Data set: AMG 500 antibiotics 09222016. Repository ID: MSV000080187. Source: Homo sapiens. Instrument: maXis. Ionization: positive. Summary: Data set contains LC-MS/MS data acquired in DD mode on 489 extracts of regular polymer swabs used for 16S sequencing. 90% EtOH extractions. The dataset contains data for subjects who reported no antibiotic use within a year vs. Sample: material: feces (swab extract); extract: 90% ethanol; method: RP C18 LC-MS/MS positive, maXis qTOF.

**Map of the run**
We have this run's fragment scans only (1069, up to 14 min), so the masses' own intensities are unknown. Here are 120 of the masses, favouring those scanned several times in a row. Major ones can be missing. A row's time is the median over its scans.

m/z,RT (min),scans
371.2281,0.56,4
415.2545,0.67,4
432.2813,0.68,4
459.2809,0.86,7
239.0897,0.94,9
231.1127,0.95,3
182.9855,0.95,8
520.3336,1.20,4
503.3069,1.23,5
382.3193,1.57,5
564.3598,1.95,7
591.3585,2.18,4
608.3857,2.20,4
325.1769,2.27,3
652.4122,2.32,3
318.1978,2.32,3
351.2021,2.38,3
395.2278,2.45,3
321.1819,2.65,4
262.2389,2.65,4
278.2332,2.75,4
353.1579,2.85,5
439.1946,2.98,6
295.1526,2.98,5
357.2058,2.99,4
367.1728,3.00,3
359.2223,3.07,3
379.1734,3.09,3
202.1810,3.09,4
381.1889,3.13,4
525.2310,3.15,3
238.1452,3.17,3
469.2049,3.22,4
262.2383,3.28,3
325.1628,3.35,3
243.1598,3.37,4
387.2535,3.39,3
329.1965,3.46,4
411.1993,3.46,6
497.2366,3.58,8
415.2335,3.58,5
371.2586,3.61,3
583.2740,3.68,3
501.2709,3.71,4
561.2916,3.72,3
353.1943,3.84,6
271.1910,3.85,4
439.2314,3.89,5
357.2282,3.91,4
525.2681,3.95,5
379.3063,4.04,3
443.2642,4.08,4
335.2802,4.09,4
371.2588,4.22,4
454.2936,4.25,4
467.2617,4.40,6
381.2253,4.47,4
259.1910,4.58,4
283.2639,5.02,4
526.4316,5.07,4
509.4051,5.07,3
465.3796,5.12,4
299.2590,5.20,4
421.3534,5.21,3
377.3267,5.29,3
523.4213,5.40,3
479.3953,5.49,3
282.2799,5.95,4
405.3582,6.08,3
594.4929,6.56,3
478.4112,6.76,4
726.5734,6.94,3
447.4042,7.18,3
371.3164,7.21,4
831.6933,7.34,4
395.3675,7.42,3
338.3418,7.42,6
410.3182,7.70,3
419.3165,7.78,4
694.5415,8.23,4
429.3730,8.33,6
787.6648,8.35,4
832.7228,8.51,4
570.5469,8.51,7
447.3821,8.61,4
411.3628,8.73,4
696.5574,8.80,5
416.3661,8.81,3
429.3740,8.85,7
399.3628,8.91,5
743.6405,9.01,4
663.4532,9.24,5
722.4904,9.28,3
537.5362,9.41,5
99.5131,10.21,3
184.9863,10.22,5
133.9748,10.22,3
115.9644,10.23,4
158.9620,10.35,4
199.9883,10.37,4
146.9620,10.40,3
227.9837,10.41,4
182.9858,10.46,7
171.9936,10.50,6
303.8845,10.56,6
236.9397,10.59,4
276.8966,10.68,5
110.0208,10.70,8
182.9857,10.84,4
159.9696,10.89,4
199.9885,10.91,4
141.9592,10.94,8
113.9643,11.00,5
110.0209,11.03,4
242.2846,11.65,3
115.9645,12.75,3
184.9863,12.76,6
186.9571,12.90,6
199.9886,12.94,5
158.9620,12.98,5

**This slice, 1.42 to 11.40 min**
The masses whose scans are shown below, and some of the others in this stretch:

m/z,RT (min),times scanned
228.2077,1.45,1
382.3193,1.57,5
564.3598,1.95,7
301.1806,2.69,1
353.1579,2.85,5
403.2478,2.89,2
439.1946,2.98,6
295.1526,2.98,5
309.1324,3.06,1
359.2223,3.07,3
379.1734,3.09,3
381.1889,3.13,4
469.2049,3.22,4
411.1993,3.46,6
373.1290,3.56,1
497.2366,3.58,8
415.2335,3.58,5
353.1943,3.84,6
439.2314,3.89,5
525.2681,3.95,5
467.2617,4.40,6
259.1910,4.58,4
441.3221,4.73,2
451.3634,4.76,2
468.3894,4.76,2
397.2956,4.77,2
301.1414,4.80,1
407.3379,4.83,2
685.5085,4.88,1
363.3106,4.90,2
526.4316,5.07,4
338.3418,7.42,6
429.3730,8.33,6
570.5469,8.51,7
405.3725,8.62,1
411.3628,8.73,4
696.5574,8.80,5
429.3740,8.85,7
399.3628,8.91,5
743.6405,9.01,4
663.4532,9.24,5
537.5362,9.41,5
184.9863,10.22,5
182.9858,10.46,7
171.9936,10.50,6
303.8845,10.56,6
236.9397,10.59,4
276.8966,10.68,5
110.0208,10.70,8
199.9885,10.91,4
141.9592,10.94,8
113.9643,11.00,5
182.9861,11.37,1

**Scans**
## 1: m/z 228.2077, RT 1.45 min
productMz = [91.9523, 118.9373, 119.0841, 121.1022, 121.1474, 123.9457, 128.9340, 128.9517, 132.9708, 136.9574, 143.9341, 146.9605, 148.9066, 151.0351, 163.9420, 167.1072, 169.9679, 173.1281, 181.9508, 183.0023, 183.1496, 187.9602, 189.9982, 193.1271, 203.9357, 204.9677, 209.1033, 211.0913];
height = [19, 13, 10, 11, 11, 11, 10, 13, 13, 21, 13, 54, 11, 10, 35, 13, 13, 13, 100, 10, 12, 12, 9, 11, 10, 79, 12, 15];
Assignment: Best ion formula, uncertain: C12H26N3O+. This spectrum alone may not be enough to confirm it. Some main peaks are unassigned, so the spectrum may be mixed.

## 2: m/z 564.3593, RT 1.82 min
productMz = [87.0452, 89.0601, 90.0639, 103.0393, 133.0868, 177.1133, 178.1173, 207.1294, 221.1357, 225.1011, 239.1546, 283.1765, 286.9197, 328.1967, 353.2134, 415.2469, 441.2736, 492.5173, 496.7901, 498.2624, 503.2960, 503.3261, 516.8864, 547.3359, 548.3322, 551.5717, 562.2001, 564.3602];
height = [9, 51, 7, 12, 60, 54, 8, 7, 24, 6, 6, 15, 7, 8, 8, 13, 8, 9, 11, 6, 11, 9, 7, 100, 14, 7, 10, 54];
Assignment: The ion is C24H54NO13+. This scan alone may not settle the call.

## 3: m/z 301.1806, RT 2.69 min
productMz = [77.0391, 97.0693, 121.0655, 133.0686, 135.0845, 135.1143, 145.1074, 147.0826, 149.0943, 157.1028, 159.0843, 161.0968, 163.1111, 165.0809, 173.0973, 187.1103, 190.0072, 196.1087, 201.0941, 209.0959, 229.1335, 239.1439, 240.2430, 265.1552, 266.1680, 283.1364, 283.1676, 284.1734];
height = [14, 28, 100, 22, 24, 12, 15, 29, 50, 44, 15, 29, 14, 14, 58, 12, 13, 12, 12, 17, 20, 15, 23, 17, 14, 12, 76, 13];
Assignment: The ion is C19H25O3+.

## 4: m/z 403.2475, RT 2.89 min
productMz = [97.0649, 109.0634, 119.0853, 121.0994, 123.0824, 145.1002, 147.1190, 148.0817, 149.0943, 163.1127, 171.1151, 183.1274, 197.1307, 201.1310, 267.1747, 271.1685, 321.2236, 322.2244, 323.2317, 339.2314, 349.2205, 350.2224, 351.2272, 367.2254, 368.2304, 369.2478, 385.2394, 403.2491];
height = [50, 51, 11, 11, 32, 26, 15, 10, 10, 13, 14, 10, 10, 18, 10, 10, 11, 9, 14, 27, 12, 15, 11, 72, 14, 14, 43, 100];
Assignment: The ion is C24H35O5+. This scan alone may not settle the call.

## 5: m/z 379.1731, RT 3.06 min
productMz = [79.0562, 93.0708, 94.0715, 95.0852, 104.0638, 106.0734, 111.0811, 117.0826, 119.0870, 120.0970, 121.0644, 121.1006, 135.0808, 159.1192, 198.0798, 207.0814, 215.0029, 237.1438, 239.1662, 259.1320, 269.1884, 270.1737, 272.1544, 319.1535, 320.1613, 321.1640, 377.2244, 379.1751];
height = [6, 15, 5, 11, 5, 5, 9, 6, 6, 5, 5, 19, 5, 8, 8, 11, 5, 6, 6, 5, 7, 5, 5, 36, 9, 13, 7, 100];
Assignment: C18H28NaO7+; most likely C18H28O7 as [M+Na]+. No structure assigned. Confidence 0.92. Class: Carboxylic acids and derivatives. This scan alone may not settle the call.
Peak formulas, by exact mass: 93.0708: C7H9+; 95.0852: C7H11+; 111.0811: C7H11O+; 121.0644: C8H9O+; 121.1006: C9H13+; 135.0808: C9H11O+; 207.0814: C15H11O+; 259.1320: C16H19O3+; 319.1535: C18H23O5+; 379.1751: C18H28NaO7+ precursor

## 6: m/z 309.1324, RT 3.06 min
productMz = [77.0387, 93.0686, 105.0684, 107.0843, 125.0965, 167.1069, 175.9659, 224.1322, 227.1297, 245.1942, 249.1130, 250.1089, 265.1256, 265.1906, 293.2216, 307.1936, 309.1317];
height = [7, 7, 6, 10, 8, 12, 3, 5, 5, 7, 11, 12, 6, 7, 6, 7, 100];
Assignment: Best ion formula, uncertain: C14H22NaO6+. This scan alone may not settle the call.

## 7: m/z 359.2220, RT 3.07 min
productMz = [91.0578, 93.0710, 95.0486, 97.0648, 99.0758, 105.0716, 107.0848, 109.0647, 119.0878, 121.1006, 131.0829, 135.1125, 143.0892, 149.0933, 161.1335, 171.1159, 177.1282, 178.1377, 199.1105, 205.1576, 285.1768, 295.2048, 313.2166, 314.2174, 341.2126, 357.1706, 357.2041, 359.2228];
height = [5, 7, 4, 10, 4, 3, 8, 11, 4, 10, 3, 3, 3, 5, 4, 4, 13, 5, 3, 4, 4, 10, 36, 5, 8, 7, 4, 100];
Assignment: C22H31O4+; most likely C22H30O4 as [M+H]+. No structure assigned. Confidence 0.84.
Peak formulas, by exact mass: 95.0486: C6H7O+; 97.0648: C6H9O+; 107.0848: C8H11+; 109.0647: C7H9O+; 121.1006: C9H13+; 171.1159: C13H15+; 177.1282: C12H17O+; 199.1105: C14H15O+; 205.1576: C14H21O+; 295.2048: C21H27O+ (CH2O2 + H2O lost); 313.2166: C21H29O2+ (CH2O2 lost); 341.2126: C22H29O3+ (H2O lost); 359.2228: C22H31O4+ precursor
Candidates for C22H30O4 [M+H]+, with the chance of each: 3-hydroxy-9-oxo-9,10-seco-23,24-bisnor-1,3,5-cholatrienoate, Cc1ccc(O)cc1CCC1C(=O)CCC2(C)C(C(C)C(=O)O)CCC12 (12%); CC1CC2C3CCC4=CC(=O)CCC4(C)C3CCC2(C)C1C(=O)C(=O)O (11%); CC(=O)C1CCC2C3CCC4=CC(=O)CCC4(C)C3C(OC=O)CC12C (4%); CC(C(=O)O)C1CCC2C3CCC4=CC(=O)CCC4(C)C3CC(=O)C12C (in silico) (4%); C=C1CC2C3CCC4=CC(=O)CCC4C3CCC2(C)C1CCOC(=O)O (3%); something else (66%)

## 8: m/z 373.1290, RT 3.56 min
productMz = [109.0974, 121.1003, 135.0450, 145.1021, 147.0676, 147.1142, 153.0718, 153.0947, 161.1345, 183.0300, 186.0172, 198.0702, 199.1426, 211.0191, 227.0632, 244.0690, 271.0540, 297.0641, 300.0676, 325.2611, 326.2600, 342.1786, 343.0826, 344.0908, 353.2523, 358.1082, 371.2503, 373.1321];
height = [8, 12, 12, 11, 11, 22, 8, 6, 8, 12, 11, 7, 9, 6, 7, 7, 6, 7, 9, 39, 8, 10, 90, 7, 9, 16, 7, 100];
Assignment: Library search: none. Formula: undetermined. Low-mass fragments fit 145.1021 C11H13+.

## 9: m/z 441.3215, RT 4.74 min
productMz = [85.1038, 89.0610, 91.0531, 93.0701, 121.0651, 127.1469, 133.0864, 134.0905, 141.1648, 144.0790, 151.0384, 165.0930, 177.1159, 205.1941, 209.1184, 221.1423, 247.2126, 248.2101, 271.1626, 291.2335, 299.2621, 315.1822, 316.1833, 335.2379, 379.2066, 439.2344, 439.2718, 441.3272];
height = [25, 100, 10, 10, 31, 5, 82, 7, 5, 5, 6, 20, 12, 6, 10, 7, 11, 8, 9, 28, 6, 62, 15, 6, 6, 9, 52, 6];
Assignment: Best ion formula, uncertain: C25H45O6+. This scan alone may not settle the call.

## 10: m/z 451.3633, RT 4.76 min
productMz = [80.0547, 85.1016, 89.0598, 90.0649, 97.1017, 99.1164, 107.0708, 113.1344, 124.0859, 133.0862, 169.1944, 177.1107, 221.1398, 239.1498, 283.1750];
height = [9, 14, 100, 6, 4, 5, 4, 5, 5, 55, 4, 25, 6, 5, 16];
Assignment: [M+H]+ of C24H50O7; a weak lead is Hexaethylene glycol monododecyl ether, CCCCCCCCCCCCOCCOCCOCCOCCOCCOCCO or something close to it. Confidence 0.55. Class: Organooxygen compounds.
Peak formulas, by exact mass: 85.1016: C6H13+; 97.1017: C7H13+; 99.1164: C7H15+; 107.0708: C4H11O3+; 169.1944: C12H25+; 239.1498: C10H23O6+; 283.1750: C12H27O7+

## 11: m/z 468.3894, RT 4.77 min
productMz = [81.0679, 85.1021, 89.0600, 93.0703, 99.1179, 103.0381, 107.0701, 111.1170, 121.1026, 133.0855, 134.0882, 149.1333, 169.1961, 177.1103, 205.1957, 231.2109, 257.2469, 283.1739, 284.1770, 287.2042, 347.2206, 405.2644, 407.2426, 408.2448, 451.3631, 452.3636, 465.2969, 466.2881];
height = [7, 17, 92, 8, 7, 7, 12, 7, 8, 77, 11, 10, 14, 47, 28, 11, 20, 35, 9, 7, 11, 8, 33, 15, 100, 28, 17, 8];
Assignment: Elutes with scan 10, and the two masses fit one molecule, C24H50O7, as [M+H]+ there and [M+NH4]+ here. [M+NH4]+ of C24H50O7; a weak lead is Hexaethylene glycol monododecyl ether, CCCCCCCCCCCCOCCOCCOCCOCCOCCOCCO or something close to it. Confidence 0.50.
Peak formulas, by exact mass: 85.1021: C6H13+; 93.0703: C7H9+; 103.0381: C4H7O3+; 107.0701: C4H11O3+; 111.1170: C8H15+; 149.1333: C11H17+; 205.1957: C15H25+; 231.2109: C17H27+; 257.2469: C16H33O2+; 283.1739: C12H27O7+; 451.3631: C24H51O7+ (NH3 lost)
Candidates for C24H50O7 [M+NH4]+, with the chance of each: Hexaethylene glycol monododecyl ether, CCCCCCCCCCCCOCCOCCOCCOCCOCCOCCO (40%); something else (60%)

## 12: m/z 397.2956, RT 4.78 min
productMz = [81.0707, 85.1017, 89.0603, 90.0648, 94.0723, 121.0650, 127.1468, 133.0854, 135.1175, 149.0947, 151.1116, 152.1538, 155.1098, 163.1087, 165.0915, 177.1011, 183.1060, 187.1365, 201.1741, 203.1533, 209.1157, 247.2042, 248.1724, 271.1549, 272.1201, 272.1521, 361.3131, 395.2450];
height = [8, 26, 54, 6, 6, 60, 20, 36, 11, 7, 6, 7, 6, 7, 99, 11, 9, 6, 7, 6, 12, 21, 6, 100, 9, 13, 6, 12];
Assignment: [M+H]+ of C23H40O5; a weak lead is CCCCCCC(C)(C)c1ccc(OCCOCCOCCOCCO)cc1 or something close to it. Confidence 0.51.
Peak formulas, by exact mass: 81.0707: C6H9+; 85.1017: C6H13+; 121.0650: C8H9O+; 135.1175: C10H15+; 151.1116: C10H15O+; 165.0915: C10H13O2+; 209.1157: C12H17O3+; 247.2042: C17H27O+; 271.1549: C14H23O5+
Candidates for C23H40O5 [M+H]+, with the chance of each: CCCCCCC(C)(C)c1ccc(OCCOCCOCCOCCO)cc1 (38%); CCCC(C)(CC(C)C)c1ccc(OCCOCCOCCOCCO)cc1 (5%); CCC(C)CCC(CC)c1ccc(OCCOCCOCCOCCO)cc1 (4%); something else (53%)

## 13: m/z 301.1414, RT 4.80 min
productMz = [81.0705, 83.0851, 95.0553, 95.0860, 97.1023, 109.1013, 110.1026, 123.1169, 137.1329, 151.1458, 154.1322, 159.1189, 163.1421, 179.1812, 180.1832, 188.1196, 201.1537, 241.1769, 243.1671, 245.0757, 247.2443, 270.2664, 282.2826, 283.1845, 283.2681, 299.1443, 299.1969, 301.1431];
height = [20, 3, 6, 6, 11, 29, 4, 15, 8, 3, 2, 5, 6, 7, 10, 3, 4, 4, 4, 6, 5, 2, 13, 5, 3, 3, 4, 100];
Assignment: Best ion formula, uncertain: C16H22NaO4+.

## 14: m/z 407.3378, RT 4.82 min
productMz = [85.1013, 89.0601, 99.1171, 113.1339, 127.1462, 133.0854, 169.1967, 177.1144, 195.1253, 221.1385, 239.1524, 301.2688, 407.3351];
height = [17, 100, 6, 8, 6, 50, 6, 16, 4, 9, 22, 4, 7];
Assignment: Best ion formula, uncertain: C22H47O6+. This scan alone may not settle the call. Confidence 0.77.
Peak formulas, by exact mass: 85.1013: C6H13+; 99.1171: C7H15+; 407.3351: C22H47O6+ precursor
Candidates for C22H46O6 [M+H]+, with the chance of each: Laureth-5, CCCCCCCCCCCCOCCOCCOCCOCCOCCO (30%); CCCCCCCCC(C)CCOCCOCCOCCOCCOCCO (4%); CCC(CC)CCCCCCCOCCOCCOCCOCCOCCO (3%); CCCC(C)CCCCCCCOCCOCCOCCOCCOCCO (3%); CCCCCCCCCC(C)COCCOCCOCCOCCOCCO (3%); something else (57%)

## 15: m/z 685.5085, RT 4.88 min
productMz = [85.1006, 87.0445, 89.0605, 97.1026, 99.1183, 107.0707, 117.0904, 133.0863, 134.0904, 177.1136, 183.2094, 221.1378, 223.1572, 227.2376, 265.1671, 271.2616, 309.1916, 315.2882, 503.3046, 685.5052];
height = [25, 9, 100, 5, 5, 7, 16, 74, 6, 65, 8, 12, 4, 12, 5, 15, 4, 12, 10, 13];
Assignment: [M+H]+ of C35H72O12; a weak lead is CCCCCCCCCCCCCOCCOCCOCCOCCOCCOCCOCCOCCOCCOCCOCCO or something close to it. Confidence 0.51.
Peak formulas, by exact mass: 85.1006: C6H13+; 87.0445: C4H7O2+; 89.0605: C4H9O2+; 107.0707: C4H11O3+; 117.0904: C6H13O2+; 133.0863: C6H13O3+; 183.2094: C13H27+; 221.1378: C10H21O5+; 227.2376: C15H31O+; 271.2616: C17H35O2+; 309.1916: C14H29O7+; 315.2882: C19H39O3+; 503.3046: C22H47O12+; 685.5052: C35H73O12+ precursor
Candidates for C35H72O12 [M+H]+, with the chance of each: CCCCCCCCCCCCCOCCOCCOCCOCCOCCOCCOCCOCCOCCOCCOCCO (37%); CC(C)CCCCCCCCCCOCCOCCOCCOCCOCCOCCOCCOCCOCCOCCOCCO (4%); something else (59%)

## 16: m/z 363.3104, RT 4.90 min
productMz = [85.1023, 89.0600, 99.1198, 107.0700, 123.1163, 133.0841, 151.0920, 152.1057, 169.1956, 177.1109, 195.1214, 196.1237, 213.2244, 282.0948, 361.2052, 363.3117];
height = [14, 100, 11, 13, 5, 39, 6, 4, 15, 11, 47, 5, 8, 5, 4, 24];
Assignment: [M+H]+ of C20H42O5; a weak lead is 3,6,9,12-Tetraoxatetracosan-1-ol, CCCCCCCCCCCCOCCOCCOCCOCCO or something close to it. Confidence 0.55. Class: Organooxygen compounds. This scan alone may not settle the call.
Peak formulas, by exact mass: 107.0700: C4H11O3+; 123.1163: C9H15+; 169.1956: C12H25+; 195.1214: C8H19O5+; 363.3117: C20H43O5+ precursor
Candidates for C20H42O5 [M+H]+, with the chance of each: 3,6,9,12-Tetraoxatetracosan-1-ol, CCCCCCCCCCCCOCCOCCOCCOCCO (27%); 2-[2-[2-[2-(3-methylundecoxy)ethoxy]ethoxy]ethoxy]ethanol, CCCCCCCCC(C)CCOCCOCCOCCOCCO (3%); something else (70%)

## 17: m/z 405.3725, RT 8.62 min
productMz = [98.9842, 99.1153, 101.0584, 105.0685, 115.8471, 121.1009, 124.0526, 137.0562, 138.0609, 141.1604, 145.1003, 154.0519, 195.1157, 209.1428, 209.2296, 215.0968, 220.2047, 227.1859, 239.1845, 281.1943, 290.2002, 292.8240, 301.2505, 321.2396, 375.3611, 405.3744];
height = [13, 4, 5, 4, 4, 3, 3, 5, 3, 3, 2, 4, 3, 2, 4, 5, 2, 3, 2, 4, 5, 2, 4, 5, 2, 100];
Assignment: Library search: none. Formula: undetermined. Losses from the precursor: CH2O to 375.3611. Low-mass fragments fit 145.1003 C11H13+, 121.1009 C9H13+.

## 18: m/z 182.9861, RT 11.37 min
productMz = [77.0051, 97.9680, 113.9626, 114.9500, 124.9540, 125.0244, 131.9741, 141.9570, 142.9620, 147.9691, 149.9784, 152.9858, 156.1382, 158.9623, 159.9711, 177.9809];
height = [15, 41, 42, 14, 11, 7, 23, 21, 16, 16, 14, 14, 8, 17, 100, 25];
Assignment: Likely inorganic or metal-containing ion. Confidence 0.80.

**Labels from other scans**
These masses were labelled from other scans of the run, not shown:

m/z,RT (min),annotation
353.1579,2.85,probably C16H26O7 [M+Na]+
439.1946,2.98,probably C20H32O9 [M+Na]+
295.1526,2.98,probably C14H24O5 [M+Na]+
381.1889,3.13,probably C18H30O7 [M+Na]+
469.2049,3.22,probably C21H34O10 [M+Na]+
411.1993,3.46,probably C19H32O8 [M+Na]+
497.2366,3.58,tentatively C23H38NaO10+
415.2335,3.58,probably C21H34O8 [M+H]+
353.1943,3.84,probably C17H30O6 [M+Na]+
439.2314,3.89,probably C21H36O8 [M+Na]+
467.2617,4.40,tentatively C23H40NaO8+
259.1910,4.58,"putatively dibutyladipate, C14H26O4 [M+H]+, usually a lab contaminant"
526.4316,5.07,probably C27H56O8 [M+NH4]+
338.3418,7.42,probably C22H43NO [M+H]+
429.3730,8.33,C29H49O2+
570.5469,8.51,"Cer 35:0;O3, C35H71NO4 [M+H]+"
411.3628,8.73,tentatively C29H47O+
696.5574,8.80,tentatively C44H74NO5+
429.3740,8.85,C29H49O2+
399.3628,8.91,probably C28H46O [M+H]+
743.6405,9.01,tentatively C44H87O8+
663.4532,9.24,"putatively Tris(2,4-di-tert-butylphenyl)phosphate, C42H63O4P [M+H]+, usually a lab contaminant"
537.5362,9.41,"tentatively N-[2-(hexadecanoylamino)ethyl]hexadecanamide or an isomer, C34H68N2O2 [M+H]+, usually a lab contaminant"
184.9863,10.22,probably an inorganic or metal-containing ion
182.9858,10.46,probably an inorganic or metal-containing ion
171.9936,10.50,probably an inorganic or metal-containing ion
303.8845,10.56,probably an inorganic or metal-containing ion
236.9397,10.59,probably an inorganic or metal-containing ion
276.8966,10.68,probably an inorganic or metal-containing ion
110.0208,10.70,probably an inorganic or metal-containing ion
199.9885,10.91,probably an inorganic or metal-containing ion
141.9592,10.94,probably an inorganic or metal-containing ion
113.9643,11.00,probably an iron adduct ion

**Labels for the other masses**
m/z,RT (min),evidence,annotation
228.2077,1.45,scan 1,tentatively C12H26N3O+ (the spectrum may be mixed)
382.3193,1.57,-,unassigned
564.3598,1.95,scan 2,probably C24H54NO13+
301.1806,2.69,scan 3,probably C19H25O3+
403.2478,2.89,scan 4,probably C24H35O5+
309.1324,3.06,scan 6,tentatively C14H22NaO6+
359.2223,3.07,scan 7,probably C22H30O4 [M+H]+
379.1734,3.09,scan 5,probably C18H28O7 [M+Na]+
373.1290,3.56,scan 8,unassigned
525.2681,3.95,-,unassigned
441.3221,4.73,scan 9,tentatively C25H45O6+
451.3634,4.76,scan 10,"tentatively Hexaethylene glycol monododecyl ether or an isomer, C24H50O7 [M+H]+, usually a lab contaminant"
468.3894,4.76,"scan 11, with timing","probably [M+NH4]+ of the molecule that gives 451.3634 (tentatively Hexaethylene glycol monododecyl ether or an isomer), usually a lab contaminant"
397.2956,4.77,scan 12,"tentatively CCCCCCC(C)(C)c1ccc(OCCOCCOCCOCCO)cc1 or an isomer, C23H40O5 [M+H]+, usually a lab contaminant"
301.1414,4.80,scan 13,tentatively C16H22NaO4+
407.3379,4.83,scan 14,"tentatively C22H47O6+, in a PEG-type series, so probably a contaminant"
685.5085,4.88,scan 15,"tentatively CCCCCCCCCCCCCOCCOCCOCCOCCOCCOCCOCCOCCOCCOCCOCCO or an isomer, C35H72O12 [M+H]+, usually a lab contaminant"
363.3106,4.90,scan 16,"tentatively 3,6,9,12-Tetraoxatetracosan-1-ol or an isomer, C20H42O5 [M+H]+, usually a lab contaminant"
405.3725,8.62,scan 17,unassigned
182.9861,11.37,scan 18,probably an inorganic or metal-containing ion

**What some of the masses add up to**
- At 4.76 min, 2 masses probably come from one molecule, tentatively Hexaethylene glycol monododecyl ether or an isomer (C24H50O7), usually a lab contaminant: 451.3634 [M+H]+ and 468.3894 [M+NH4]+.